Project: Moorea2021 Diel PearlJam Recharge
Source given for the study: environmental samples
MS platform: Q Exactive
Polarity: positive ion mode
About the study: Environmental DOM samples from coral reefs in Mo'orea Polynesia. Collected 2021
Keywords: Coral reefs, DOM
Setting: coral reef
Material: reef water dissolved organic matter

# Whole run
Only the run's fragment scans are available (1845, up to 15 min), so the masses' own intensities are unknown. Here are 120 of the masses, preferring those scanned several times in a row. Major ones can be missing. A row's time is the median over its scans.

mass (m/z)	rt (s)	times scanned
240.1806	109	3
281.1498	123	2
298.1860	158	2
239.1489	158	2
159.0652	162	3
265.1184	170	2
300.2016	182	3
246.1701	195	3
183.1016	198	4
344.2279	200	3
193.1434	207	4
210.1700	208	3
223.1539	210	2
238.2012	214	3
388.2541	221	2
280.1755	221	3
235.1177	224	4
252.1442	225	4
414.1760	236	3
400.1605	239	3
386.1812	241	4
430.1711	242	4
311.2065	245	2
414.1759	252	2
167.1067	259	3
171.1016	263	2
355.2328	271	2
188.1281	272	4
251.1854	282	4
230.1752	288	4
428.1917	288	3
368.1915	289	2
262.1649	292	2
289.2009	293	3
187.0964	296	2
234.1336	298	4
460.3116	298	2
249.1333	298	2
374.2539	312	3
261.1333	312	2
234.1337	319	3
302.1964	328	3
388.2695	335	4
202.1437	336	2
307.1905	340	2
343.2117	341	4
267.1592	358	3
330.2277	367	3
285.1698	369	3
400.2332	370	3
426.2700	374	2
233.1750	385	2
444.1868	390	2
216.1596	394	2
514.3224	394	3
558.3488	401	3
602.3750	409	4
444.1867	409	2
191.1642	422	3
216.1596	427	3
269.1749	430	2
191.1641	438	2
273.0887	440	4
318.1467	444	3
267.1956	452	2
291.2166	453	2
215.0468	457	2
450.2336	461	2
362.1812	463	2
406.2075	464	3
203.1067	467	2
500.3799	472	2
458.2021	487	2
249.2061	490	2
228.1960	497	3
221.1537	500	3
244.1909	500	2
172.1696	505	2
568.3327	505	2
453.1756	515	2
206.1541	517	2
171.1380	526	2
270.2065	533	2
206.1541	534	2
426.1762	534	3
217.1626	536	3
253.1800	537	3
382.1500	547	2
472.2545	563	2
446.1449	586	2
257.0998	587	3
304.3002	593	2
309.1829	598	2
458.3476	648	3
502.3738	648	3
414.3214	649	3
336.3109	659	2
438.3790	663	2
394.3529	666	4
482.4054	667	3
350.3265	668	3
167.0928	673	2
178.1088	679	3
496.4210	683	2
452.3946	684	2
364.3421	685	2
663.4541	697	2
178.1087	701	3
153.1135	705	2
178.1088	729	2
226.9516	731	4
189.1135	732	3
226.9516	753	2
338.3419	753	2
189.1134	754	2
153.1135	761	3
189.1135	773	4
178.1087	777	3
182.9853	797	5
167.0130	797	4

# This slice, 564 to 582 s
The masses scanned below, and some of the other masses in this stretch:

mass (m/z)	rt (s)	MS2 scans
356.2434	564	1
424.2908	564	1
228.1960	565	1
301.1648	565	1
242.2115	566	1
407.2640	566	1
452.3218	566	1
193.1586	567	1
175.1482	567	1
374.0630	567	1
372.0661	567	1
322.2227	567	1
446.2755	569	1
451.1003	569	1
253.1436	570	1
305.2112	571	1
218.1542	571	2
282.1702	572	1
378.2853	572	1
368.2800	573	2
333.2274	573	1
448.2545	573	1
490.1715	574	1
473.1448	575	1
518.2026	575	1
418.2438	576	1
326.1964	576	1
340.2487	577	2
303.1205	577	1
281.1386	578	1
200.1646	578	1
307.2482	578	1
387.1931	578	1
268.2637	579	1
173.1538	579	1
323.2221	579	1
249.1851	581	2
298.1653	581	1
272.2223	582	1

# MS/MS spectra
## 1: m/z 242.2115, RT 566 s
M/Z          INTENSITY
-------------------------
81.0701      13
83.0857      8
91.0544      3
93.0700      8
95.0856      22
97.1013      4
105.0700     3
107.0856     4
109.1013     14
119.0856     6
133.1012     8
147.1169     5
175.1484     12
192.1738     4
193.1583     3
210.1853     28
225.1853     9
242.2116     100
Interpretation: The ion is C14H28NO2+. (p = 1.00).
Peaks: m/z 81.0701 C6H9+; m/z 83.0857 C6H11+; m/z 91.0544 C7H7+; m/z 93.0700 C7H9+; m/z 95.0856 C7H11+; m/z 97.1013 C7H13+; m/z 105.0700 C8H9+; m/z 107.0856 C8H11+; m/z 109.1013 C8H13+; m/z 119.0856 C9H11+; m/z 133.1012 C10H13+; m/z 147.1169 C11H15+; m/z 175.1484 C13H19+; m/z 193.1583 C13H21O+; m/z 210.1853 C13H24NO+ (loss of CH4O); m/z 225.1853 C14H25O2+ (loss of NH3); m/z 242.2116 C14H28NO2+ precursor

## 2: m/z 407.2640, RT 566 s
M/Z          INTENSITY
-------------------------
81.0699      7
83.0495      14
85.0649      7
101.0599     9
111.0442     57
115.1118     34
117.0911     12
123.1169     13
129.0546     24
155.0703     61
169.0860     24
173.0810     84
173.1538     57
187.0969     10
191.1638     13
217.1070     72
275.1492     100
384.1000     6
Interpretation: Likely formula C20H38O8 ([M+H]+, ion C20H39O8+). (p = 0.99).
Peaks: m/z 81.0699 C6H9+; m/z 83.0495 C5H7O+; m/z 85.0649 C5H9O+; m/z 101.0599 C5H9O2+; m/z 111.0442 C6H7O2+; m/z 115.1118 C7H15O+; m/z 117.0911 C6H13O2+; m/z 123.1169 C9H15+; m/z 129.0546 C6H9O3+; m/z 155.0703 C8H11O3+; m/z 169.0860 C9H13O3+; m/z 173.0810 C8H13O4+; m/z 173.1538 C10H21O2+; m/z 187.0969 C9H15O4+; m/z 191.1638 C10H23O3+; m/z 217.1070 C10H17O5+; m/z 275.1492 C13H23O6+

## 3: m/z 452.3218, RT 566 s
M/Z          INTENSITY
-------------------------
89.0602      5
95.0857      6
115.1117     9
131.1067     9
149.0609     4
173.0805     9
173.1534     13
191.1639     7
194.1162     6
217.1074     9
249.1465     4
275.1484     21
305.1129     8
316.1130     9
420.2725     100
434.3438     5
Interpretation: Tentative composition C22H46NO8+. (p = 0.52).
Peaks: m/z 89.0602 C4H9O2+; m/z 95.0857 C7H11+; m/z 115.1117 C7H15O+; m/z 131.1067 C7H15O2+; m/z 173.0805 C8H13O4+; m/z 173.1534 C10H21O2+; m/z 191.1639 C10H23O3+; m/z 217.1074 C10H17O5+
Chance of each structure for C22H42O8 [M+NH4]+: CCCCCCCCCCCC(=O)OCC(O)C1OCC(OCCO)C1OCCO 46%; other 54%

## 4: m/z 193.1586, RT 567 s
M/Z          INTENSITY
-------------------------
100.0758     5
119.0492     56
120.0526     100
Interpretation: The ion is C13H21O+. A better scan would help confirm this. Some main peaks are unassigned, so the spectrum may be mixed.

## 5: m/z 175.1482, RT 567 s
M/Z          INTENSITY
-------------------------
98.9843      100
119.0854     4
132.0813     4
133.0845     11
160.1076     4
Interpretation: The ion is C13H19+. A better scan would help confirm this. Some main peaks are unassigned, so the spectrum may be mixed.

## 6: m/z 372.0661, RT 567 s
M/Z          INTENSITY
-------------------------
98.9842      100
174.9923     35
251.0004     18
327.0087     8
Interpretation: Formula: undetermined. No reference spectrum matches.

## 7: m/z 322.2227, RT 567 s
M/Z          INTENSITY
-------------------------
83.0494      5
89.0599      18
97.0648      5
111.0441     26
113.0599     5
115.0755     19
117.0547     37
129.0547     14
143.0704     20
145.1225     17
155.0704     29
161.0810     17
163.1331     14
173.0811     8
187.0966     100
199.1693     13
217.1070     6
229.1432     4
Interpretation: The ion is C15H32NO6+. (p = 1.00).
Peaks: m/z 83.0494 C5H7O+; m/z 89.0599 C4H9O2+; m/z 97.0648 C6H9O+; m/z 111.0441 C6H7O2+; m/z 113.0599 C6H9O2+; m/z 115.0755 C6H11O2+; m/z 117.0547 C5H9O3+; m/z 129.0547 C6H9O3+; m/z 143.0704 C7H11O3+; m/z 145.1225 C8H17O2+; m/z 155.0704 C8H11O3+; m/z 161.0810 C7H13O4+; m/z 163.1331 C8H19O3+; m/z 173.0811 C8H13O4+; m/z 199.1693 C12H23O2+; m/z 229.1432 C12H21O4+

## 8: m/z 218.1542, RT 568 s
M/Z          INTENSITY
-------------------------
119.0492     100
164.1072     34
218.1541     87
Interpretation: Likely formula C14H19NO ([M+H]+, ion C14H20NO+). (p = 0.98). Likely class: Benzene and substituted derivatives.
Peaks: m/z 119.0492 C8H7O+ (loss of C6H13N); m/z 164.1072 C10H14NO+ (loss of C4H6); m/z 218.1541 C14H20NO+ precursor

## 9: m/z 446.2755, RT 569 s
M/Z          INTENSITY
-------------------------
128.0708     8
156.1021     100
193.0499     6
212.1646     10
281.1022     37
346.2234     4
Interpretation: Tentative composition C22H40NO8+. A better scan would help confirm this. (p = 0.77).
Peaks: m/z 156.1021 C8H14NO2+; m/z 193.0499 C10H9O4+; m/z 212.1646 C12H22NO2+; m/z 346.2234 C17H32NO6+

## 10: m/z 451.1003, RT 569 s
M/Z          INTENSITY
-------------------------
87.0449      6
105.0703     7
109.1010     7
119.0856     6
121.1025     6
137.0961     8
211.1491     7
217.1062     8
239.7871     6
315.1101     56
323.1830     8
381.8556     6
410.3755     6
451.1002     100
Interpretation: Tentative composition C22H20NaO9+. Another ion of the same compound would help confirm this.

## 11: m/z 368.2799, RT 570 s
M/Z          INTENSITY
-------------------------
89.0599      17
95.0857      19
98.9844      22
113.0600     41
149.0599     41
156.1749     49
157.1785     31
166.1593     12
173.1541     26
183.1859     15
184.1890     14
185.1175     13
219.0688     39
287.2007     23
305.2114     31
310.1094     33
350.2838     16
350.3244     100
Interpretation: Tentative composition C21H38NO4+. (p = 0.72).
Peaks: m/z 95.0857 C7H11+; m/z 113.0600 C6H9O2+; m/z 149.0599 C9H9O2+; m/z 156.1749 C10H22N+; m/z 166.1593 C11H20N+; m/z 173.1541 C10H21O2+; m/z 185.1175 C10H17O3+; m/z 287.2007 C19H27O2+; m/z 305.2114 C19H29O3+

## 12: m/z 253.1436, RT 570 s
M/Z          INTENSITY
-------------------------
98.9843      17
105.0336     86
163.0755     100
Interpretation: Likely formula C14H20O4 ([M+H]+, ion C14H21O4+). (p = 0.98). Likely class: Benzene and substituted derivatives.
Peaks: m/z 105.0336 C7H5O+; m/z 163.0755 C10H11O2+ (loss of C4H10O2)
Chance of each structure for C14H20O4 [M+H]+: 1-(1-methoxypropan-2-yloxy)propan-2-yl benzoate, COCC(C)OCC(C)OC(=O)c1ccccc1 9%; 3-(3-methoxypropoxy)propyl benzoate, COCCCOCCCOC(=O)c1ccccc1 7%; 2-(2-methoxypropoxy)propyl benzoate, COC(C)COC(C)COC(=O)c1ccccc1 5%; other 79%

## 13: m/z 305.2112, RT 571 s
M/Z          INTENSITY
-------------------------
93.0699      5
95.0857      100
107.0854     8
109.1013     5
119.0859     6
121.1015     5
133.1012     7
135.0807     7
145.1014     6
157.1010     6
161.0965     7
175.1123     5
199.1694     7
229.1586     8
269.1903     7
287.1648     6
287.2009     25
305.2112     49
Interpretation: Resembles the [M+H]+ spectrum of Isopetasol (CC(C)=C1CC2(C)C(=CC1=O)CCC(O)C2C, m/z 235.1693); the precursor differs by +C4H6O. That gives C19H28O3 ([M+H]+). The formula is firmer than the structure.
Peaks: m/z 93.0699 C7H9+; m/z 95.0857 C7H11+; m/z 107.0854 C8H11+; m/z 109.1013 C8H13+; m/z 119.0859 C9H11+; m/z 121.1015 C9H13+; m/z 133.1012 C10H13+; m/z 135.0807 C9H11O+; m/z 145.1014 C11H13+; m/z 157.1010 C12H13+; m/z 161.0965 C11H13O+; m/z 175.1123 C12H15O+; m/z 229.1586 C16H21O+ (loss of C3H8O2); m/z 269.1903 C19H25O+ (loss of 2 H2O); m/z 287.2009 C19H27O2+ (loss of H2O); m/z 305.2112 C19H29O3+ precursor

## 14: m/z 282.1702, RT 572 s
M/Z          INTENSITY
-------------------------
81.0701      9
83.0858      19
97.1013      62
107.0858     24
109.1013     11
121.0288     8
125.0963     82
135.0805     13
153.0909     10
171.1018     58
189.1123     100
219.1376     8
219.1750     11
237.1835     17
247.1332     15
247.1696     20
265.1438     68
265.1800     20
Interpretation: Likely formula C15H20O4 ([M+NH4]+, ion C15H24NO4+). (p = 0.99).
Peaks: m/z 81.0701 C6H9+; m/z 83.0858 C6H11+; m/z 97.1013 C7H13+; m/z 107.0858 C8H11+; m/z 109.1013 C8H13+; m/z 121.0288 C7H5O2+; m/z 125.0963 C8H13O+; m/z 135.0805 C9H11O+; m/z 153.0909 C9H13O2+; m/z 171.1018 C9H15O3+; m/z 189.1123 C9H17O4+ (loss of C6H7N); m/z 219.1376 C14H19O2+ (loss of CH5NO2); m/z 247.1332 C15H19O3+ (loss of H2O + NH3); m/z 265.1438 C15H21O4+ (loss of NH3)

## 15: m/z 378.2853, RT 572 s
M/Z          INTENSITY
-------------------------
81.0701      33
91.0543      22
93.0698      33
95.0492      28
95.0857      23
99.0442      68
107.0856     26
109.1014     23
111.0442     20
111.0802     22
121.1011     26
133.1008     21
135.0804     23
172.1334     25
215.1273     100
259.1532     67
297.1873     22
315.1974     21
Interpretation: Tentative composition C19H40NO6+. Another ion of the same compound would help confirm this. (p = 0.77).
Peaks: m/z 81.0701 C6H9+; m/z 91.0543 C7H7+; m/z 93.0698 C7H9+; m/z 95.0492 C6H7O+; m/z 95.0857 C7H11+; m/z 99.0442 C5H7O2+; m/z 107.0856 C8H11+; m/z 109.1014 C8H13+; m/z 111.0442 C6H7O2+; m/z 111.0802 C7H11O+; m/z 121.1011 C9H13+; m/z 133.1008 C10H13+; m/z 135.0804 C9H11O+; m/z 172.1334 C9H18NO2+

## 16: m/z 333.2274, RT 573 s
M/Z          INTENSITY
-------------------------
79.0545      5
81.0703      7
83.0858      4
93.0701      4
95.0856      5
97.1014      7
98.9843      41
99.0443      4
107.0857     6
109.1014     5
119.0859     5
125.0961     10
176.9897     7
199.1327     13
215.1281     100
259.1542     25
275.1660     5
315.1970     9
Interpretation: Likely formula C17H32O6 ([M+H]+, ion C17H33O6+). (p = 0.75).
Peaks: m/z 79.0545 C6H7+; m/z 81.0703 C6H9+; m/z 83.0858 C6H11+; m/z 93.0701 C7H9+; m/z 95.0856 C7H11+; m/z 97.1014 C7H13+; m/z 99.0443 C5H7O2+; m/z 107.0857 C8H11+; m/z 109.1014 C8H13+; m/z 119.0859 C9H11+; m/z 125.0961 C8H13O+; m/z 199.1327 C11H19O3+; m/z 215.1281 C11H19O4+; m/z 259.1542 C13H23O5+ (loss of C4H10O)

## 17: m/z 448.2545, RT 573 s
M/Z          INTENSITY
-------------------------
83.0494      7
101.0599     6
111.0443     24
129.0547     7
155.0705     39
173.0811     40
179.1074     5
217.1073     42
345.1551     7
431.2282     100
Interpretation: Likely formula C21H34O9 ([M+NH4]+, ion C21H38NO9+). (p = 0.94).
Peaks: m/z 83.0494 C5H7O+; m/z 101.0599 C5H9O2+; m/z 111.0443 C6H7O2+; m/z 129.0547 C6H9O3+; m/z 155.0705 C8H11O3+; m/z 173.0811 C8H13O4+; m/z 179.1074 C11H15O2+; m/z 217.1073 C10H17O5+; m/z 345.1551 C16H25O8+; m/z 431.2282 C21H35O9+ (loss of NH3)

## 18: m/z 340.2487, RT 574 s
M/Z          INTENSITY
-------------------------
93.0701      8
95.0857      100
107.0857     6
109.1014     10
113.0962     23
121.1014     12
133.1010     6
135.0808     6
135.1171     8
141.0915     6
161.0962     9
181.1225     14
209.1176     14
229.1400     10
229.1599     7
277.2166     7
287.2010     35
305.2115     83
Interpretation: The ion is C19H34NO4+. (p = 1.00).
Peaks: m/z 93.0701 C7H9+; m/z 95.0857 C7H11+; m/z 107.0857 C8H11+; m/z 109.1014 C8H13+; m/z 113.0962 C7H13O+; m/z 121.1014 C9H13+; m/z 133.1010 C10H13+; m/z 135.0808 C9H11O+; m/z 135.1171 C10H15+; m/z 141.0915 C8H13O2+; m/z 161.0962 C11H13O+; m/z 181.1225 C11H17O2+; m/z 209.1176 C12H17O3+; m/z 229.1599 C16H21O+; m/z 277.2166 C18H29O2+ (loss of CH5NO2); m/z 287.2010 C19H27O2+ (loss of 2 H2O + NH3); m/z 305.2115 C19H29O3+ (loss of H2O + NH3)

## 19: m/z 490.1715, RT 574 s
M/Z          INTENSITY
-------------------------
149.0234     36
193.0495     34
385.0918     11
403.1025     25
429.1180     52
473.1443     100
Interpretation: Likely formula C24H24O10 ([M+NH4]+, ion C24H28NO10+). (p = 0.97). Likely class: Carboxylic acids and derivatives.
Peaks: m/z 149.0234 C8H5O3+; m/z 193.0495 C10H9O4+; m/z 385.0918 C20H17O8+; m/z 403.1025 C20H19O9+ (loss of C4H9NO); m/z 429.1180 C22H21O9+ (loss of C2H7NO); m/z 473.1443 C24H25O10+ (loss of NH3)
Chance of each structure for C24H24O10 [M+NH4]+: O=C1OCCOCCOC(=O)c2ccc(cc2)C(=O)OCCOCCOC(=O)c2ccc1cc2 22%; O=C1OCCOCCOC(=O)c2cccc(c2)C(=O)OCCOCCOC(=O)c2cccc1c2 13%; O=C1OCCOCCOC(=O)c2ccccc2C(=O)OCCOCCOC(=O)c2ccccc21 5%; other 60%

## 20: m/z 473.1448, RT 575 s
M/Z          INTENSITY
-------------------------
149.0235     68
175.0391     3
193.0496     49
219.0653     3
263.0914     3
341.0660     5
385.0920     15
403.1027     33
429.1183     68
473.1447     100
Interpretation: Comes out with scan 19, and the two masses fit one molecule, C24H24O10, as [M+NH4]+ there and [M+H]+ here. [M+H]+ of C24H24O10; a weak lead is O=C1OCCOCCOC(=O)c2cccc(c2)C(=O)OCCOCCOC(=O)c2cccc1c2 or something close to it. (p = 0.52).
Peaks: m/z 149.0235 C8H5O3+; m/z 175.0391 C10H7O3+; m/z 193.0496 C10H9O4+; m/z 219.0653 C12H11O4+; m/z 263.0914 C14H15O5+; m/z 341.0660 C18H13O7+; m/z 385.0920 C20H17O8+ (loss of C4H8O2); m/z 403.1027 C20H19O9+ (loss of C4H6O); m/z 429.1183 C22H21O9+ (loss of C2H4O); m/z 473.1447 C24H25O10+ precursor

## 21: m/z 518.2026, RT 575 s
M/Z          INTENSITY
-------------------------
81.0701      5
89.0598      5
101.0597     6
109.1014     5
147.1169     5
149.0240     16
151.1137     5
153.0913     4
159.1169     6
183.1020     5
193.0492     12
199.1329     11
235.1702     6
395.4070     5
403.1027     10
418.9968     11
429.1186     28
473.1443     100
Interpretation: Tentative composition C26H32NO10+. (p = 0.65).
Peaks: m/z 81.0701 C6H9+; m/z 89.0598 C4H9O2+; m/z 101.0597 C5H9O2+; m/z 109.1014 C8H13+; m/z 147.1169 C11H15+; m/z 149.0240 C8H5O3+; m/z 153.0913 C9H13O2+; m/z 159.1169 C12H15+; m/z 183.1020 C10H15O3+; m/z 193.0492 C10H9O4+; m/z 199.1329 C11H19O3+; m/z 235.1702 C15H23O2+; m/z 403.1027 C20H19O9+; m/z 429.1186 C22H21O9+ (loss of C4H11NO); m/z 473.1443 C24H25O10+ (loss of C2H7N)

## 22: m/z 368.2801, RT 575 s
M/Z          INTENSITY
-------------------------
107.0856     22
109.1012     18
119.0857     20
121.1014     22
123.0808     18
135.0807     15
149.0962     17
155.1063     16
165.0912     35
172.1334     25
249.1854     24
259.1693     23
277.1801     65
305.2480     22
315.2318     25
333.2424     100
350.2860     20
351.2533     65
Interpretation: The ion is C21H38NO4+. (p = 1.00).
Peaks: m/z 107.0856 C8H11+; m/z 109.1012 C8H13+; m/z 119.0857 C9H11+; m/z 121.1014 C9H13+; m/z 123.0808 C8H11O+; m/z 135.0807 C9H11O+; m/z 149.0962 C10H13O+; m/z 155.1063 C9H15O2+; m/z 165.0912 C10H13O2+; m/z 172.1334 C9H18NO2+; m/z 249.1854 C16H25O2+; m/z 305.2480 C20H33O2+ (loss of CH5NO2); m/z 315.2318 C21H31O2+ (loss of 2 H2O + NH3); m/z 333.2424 C21H33O3+ (loss of H2O + NH3); m/z 351.2533 C21H35O4+ (loss of NH3)

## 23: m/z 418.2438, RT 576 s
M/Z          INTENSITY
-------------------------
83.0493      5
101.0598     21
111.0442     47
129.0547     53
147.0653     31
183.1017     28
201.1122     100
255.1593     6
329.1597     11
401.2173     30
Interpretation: The ion is C20H36NO8+. (p = 1.00).
Peaks: m/z 83.0493 C5H7O+; m/z 101.0598 C5H9O2+; m/z 111.0442 C6H7O2+; m/z 129.0547 C6H9O3+; m/z 147.0653 C6H11O4+; m/z 183.1017 C10H15O3+; m/z 201.1122 C10H17O4+; m/z 255.1593 C14H23O4+; m/z 329.1597 C16H25O7+ (loss of C4H11NO); m/z 401.2173 C20H33O8+ (loss of NH3)

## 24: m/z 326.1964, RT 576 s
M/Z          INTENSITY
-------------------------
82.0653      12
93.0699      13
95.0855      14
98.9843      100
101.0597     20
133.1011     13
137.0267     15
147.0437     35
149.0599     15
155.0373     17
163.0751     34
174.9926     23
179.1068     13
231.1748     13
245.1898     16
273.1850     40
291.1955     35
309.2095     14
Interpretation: Tentative composition C17H28NO5+. The call may need more than this one scan. (p = 0.66).
Peaks: m/z 82.0653 C5H8N+; m/z 93.0699 C7H9+; m/z 95.0855 C7H11+; m/z 101.0597 C5H9O2+; m/z 133.1011 C10H13+; m/z 147.0437 C9H7O2+; m/z 149.0599 C9H9O2+; m/z 163.0751 C10H11O2+; m/z 179.1068 C11H15O2+; m/z 231.1748 C16H23O+ (loss of CH5NO4)

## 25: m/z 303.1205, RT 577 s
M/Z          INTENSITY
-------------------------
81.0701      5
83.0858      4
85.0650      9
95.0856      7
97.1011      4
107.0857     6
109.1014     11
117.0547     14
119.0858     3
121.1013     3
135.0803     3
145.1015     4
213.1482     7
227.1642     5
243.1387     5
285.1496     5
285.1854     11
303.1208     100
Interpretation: Likely formula C15H20O5 ([M+Na]+, ion C15H20NaO5+). (p = 0.92).
Peaks: m/z 81.0701 C6H9+; m/z 83.0858 C6H11+; m/z 85.0650 C5H9O+; m/z 95.0856 C7H11+; m/z 97.1011 C7H13+; m/z 107.0857 C8H11+; m/z 109.1014 C8H13+; m/z 117.0547 C5H9O3+; m/z 119.0858 C9H11+; m/z 121.1013 C9H13+; m/z 135.0803 C9H11O+; m/z 145.1015 C11H13+; m/z 303.1208 C15H20NaO5+ precursor

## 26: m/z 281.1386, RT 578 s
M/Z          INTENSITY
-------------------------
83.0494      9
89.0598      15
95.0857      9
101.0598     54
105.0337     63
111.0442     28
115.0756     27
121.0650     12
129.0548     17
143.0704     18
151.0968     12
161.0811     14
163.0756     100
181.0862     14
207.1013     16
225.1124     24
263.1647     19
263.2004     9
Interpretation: Elutes with scan 25, and together they fit one molecule, C15H20O5, as [M+Na]+ there and [M+H]+ here. That would make the ion C15H21O5+.
Peaks: m/z 83.0494 C5H7O+; m/z 89.0598 C4H9O2+; m/z 95.0857 C7H11+; m/z 101.0598 C5H9O2+; m/z 105.0337 C7H5O+; m/z 111.0442 C6H7O2+; m/z 115.0756 C6H11O2+; m/z 121.0650 C8H9O+; m/z 129.0548 C6H9O3+; m/z 143.0704 C7H11O3+; m/z 151.0968 C6H15O4+; m/z 161.0811 C7H13O4+; m/z 163.0756 C10H11O2+; m/z 181.0862 C10H13O3+; m/z 207.1013 C12H15O3+ (loss of C3H6O2); m/z 225.1124 C12H17O4+ (loss of C3H4O)

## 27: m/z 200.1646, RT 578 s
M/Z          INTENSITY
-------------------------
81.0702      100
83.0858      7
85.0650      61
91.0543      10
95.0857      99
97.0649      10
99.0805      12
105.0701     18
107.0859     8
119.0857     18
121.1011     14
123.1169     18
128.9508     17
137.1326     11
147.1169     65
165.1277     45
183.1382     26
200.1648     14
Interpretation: The ion is C11H22NO2+. (p = 0.96).
Peaks: m/z 81.0702 C6H9+; m/z 83.0858 C6H11+; m/z 85.0650 C5H9O+; m/z 91.0543 C7H7+; m/z 95.0857 C7H11+; m/z 97.0649 C6H9O+; m/z 99.0805 C6H11O+; m/z 105.0701 C8H9+; m/z 107.0859 C8H11+; m/z 119.0857 C9H11+; m/z 121.1011 C9H13+; m/z 123.1169 C9H15+ (loss of C2H7NO2); m/z 137.1326 C10H17+ (loss of CH5NO2); m/z 147.1169 C11H15+ (loss of 2 H2O + NH3); m/z 165.1277 C11H17O+ (loss of H2O + NH3); m/z 183.1382 C11H19O2+ (loss of NH3); m/z 200.1648 C11H22NO2+ precursor

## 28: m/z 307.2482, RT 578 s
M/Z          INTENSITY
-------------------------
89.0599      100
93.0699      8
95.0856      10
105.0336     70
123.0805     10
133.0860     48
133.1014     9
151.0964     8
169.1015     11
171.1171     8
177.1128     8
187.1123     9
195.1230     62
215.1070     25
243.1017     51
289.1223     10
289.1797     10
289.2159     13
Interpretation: Likely formula C16H34O5 ([M+H]+, ion C16H35O5+). (p = 0.99). Likely class: Organooxygen compounds.
Peaks: m/z 89.0599 C4H9O2+; m/z 93.0699 C7H9+; m/z 95.0856 C7H11+; m/z 123.0805 C8H11O+; m/z 133.0860 C6H13O3+; m/z 133.1014 C10H13+; m/z 151.0964 C6H15O4+; m/z 177.1128 C8H17O4+; m/z 195.1230 C8H19O5+
Chance of each structure for C16H34O5 [M+H]+: CCCCCCCCOCCOCCOCCOCCO 21%; other 79%

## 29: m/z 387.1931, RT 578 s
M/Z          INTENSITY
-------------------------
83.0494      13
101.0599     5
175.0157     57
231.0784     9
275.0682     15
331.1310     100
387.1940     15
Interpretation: Tentative composition C21H27N2O5+. A better scan would help confirm this.

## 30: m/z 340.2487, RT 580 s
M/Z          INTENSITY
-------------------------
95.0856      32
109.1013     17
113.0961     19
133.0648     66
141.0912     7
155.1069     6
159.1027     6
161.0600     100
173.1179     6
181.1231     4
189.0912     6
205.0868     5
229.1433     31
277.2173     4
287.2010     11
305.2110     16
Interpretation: Likely formula C19H30O4 ([M+NH4]+, ion C19H34NO4+). (p = 0.86).
Peaks: m/z 95.0856 C7H11+; m/z 109.1013 C8H13+; m/z 113.0961 C7H13O+; m/z 133.0648 C9H9O+; m/z 141.0912 C8H13O2+; m/z 155.1069 C9H15O2+; m/z 161.0600 C10H9O2+; m/z 173.1179 C9H17O3+; m/z 181.1231 C11H17O2+; m/z 229.1433 C12H21O4+; m/z 277.2173 C18H29O2+ (loss of CH5NO2); m/z 287.2010 C19H27O2+ (loss of 2 H2O + NH3); m/z 305.2110 C19H29O3+ (loss of H2O + NH3)

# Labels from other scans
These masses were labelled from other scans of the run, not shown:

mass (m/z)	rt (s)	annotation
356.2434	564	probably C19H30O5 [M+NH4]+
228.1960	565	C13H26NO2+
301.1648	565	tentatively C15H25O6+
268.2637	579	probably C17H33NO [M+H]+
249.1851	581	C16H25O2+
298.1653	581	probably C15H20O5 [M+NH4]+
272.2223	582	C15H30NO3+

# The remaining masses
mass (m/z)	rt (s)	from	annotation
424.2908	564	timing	probably [M+NH4]+ of the molecule that gives 407.2640 (C20H38O8)
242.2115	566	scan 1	C14H28NO2+
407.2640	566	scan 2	probably C20H38O8 [M+H]+
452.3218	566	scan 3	tentatively C22H46NO8+
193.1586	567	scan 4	probably C13H21O+ (the spectrum may be mixed)
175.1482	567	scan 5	probably C13H19+ (the spectrum may be mixed)
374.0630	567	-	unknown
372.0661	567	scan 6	unknown
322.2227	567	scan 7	C15H32NO6+
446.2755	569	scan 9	tentatively C22H40NO8+
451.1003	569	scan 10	tentatively C22H20NaO9+
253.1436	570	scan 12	probably C14H20O4 [M+H]+
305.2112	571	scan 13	probably C19H28O3 [M+H]+
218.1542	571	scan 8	probably C14H19NO [M+H]+
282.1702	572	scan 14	probably C15H20O4 [M+NH4]+
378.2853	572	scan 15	tentatively C19H40NO6+
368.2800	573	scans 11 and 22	tentatively C21H38NO4+
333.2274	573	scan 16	probably C17H32O6 [M+H]+
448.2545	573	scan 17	probably C21H34O9 [M+NH4]+
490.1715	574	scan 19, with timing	probably [M+NH4]+ of the molecule that gives 473.1448 (C24H24O10), usually a lab contaminant
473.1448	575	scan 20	tentatively O=C1OCCOCCOC(=O)c2cccc(c2)C(=O)OCCOCCOC(=O)c2cccc1c2 or an isomer, C24H24O10 [M+H]+, usually a lab contaminant
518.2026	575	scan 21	tentatively C26H32NO10+
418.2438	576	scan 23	C20H36NO8+
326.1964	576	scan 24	tentatively C17H28NO5+
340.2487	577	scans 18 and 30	probably C19H30O4 [M+NH4]+
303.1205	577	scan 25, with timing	probably [M+Na]+ of the molecule that gives 281.1386 (C15H20O5)
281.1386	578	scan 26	probably C15H20O5 [M+H]+
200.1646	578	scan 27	C11H22NO2+
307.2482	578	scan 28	probably C16H34O5 [M+H]+
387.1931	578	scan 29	tentatively C21H27N2O5+
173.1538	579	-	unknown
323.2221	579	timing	probably [M+H]+ of the molecule that gives 340.2487 (C19H30O4)

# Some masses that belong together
- At 566 s, 2 masses probably come from one molecule, C20H38O8: 407.2640 [M+H]+ and 424.2908 [M+NH4]+.
- At 575 s, 2 masses probably come from one molecule, tentatively O=C1OCCOCCOC(=O)c2cccc(c2)C(=O)OCCOCCOC(=O)c2cccc1c2 or an isomer (C24H24O10), usually a lab contaminant: 473.1448 [M+H]+ and 490.1715 [M+NH4]+.
- At 577 s, 2 masses probably come from one molecule, C19H30O4: 340.2487 [M+NH4]+ and 323.2221 [M+H]+.
- At 578 s, 2 masses probably come from one molecule, C15H20O5: 281.1386 [M+H]+ and 303.1205 [M+Na]+.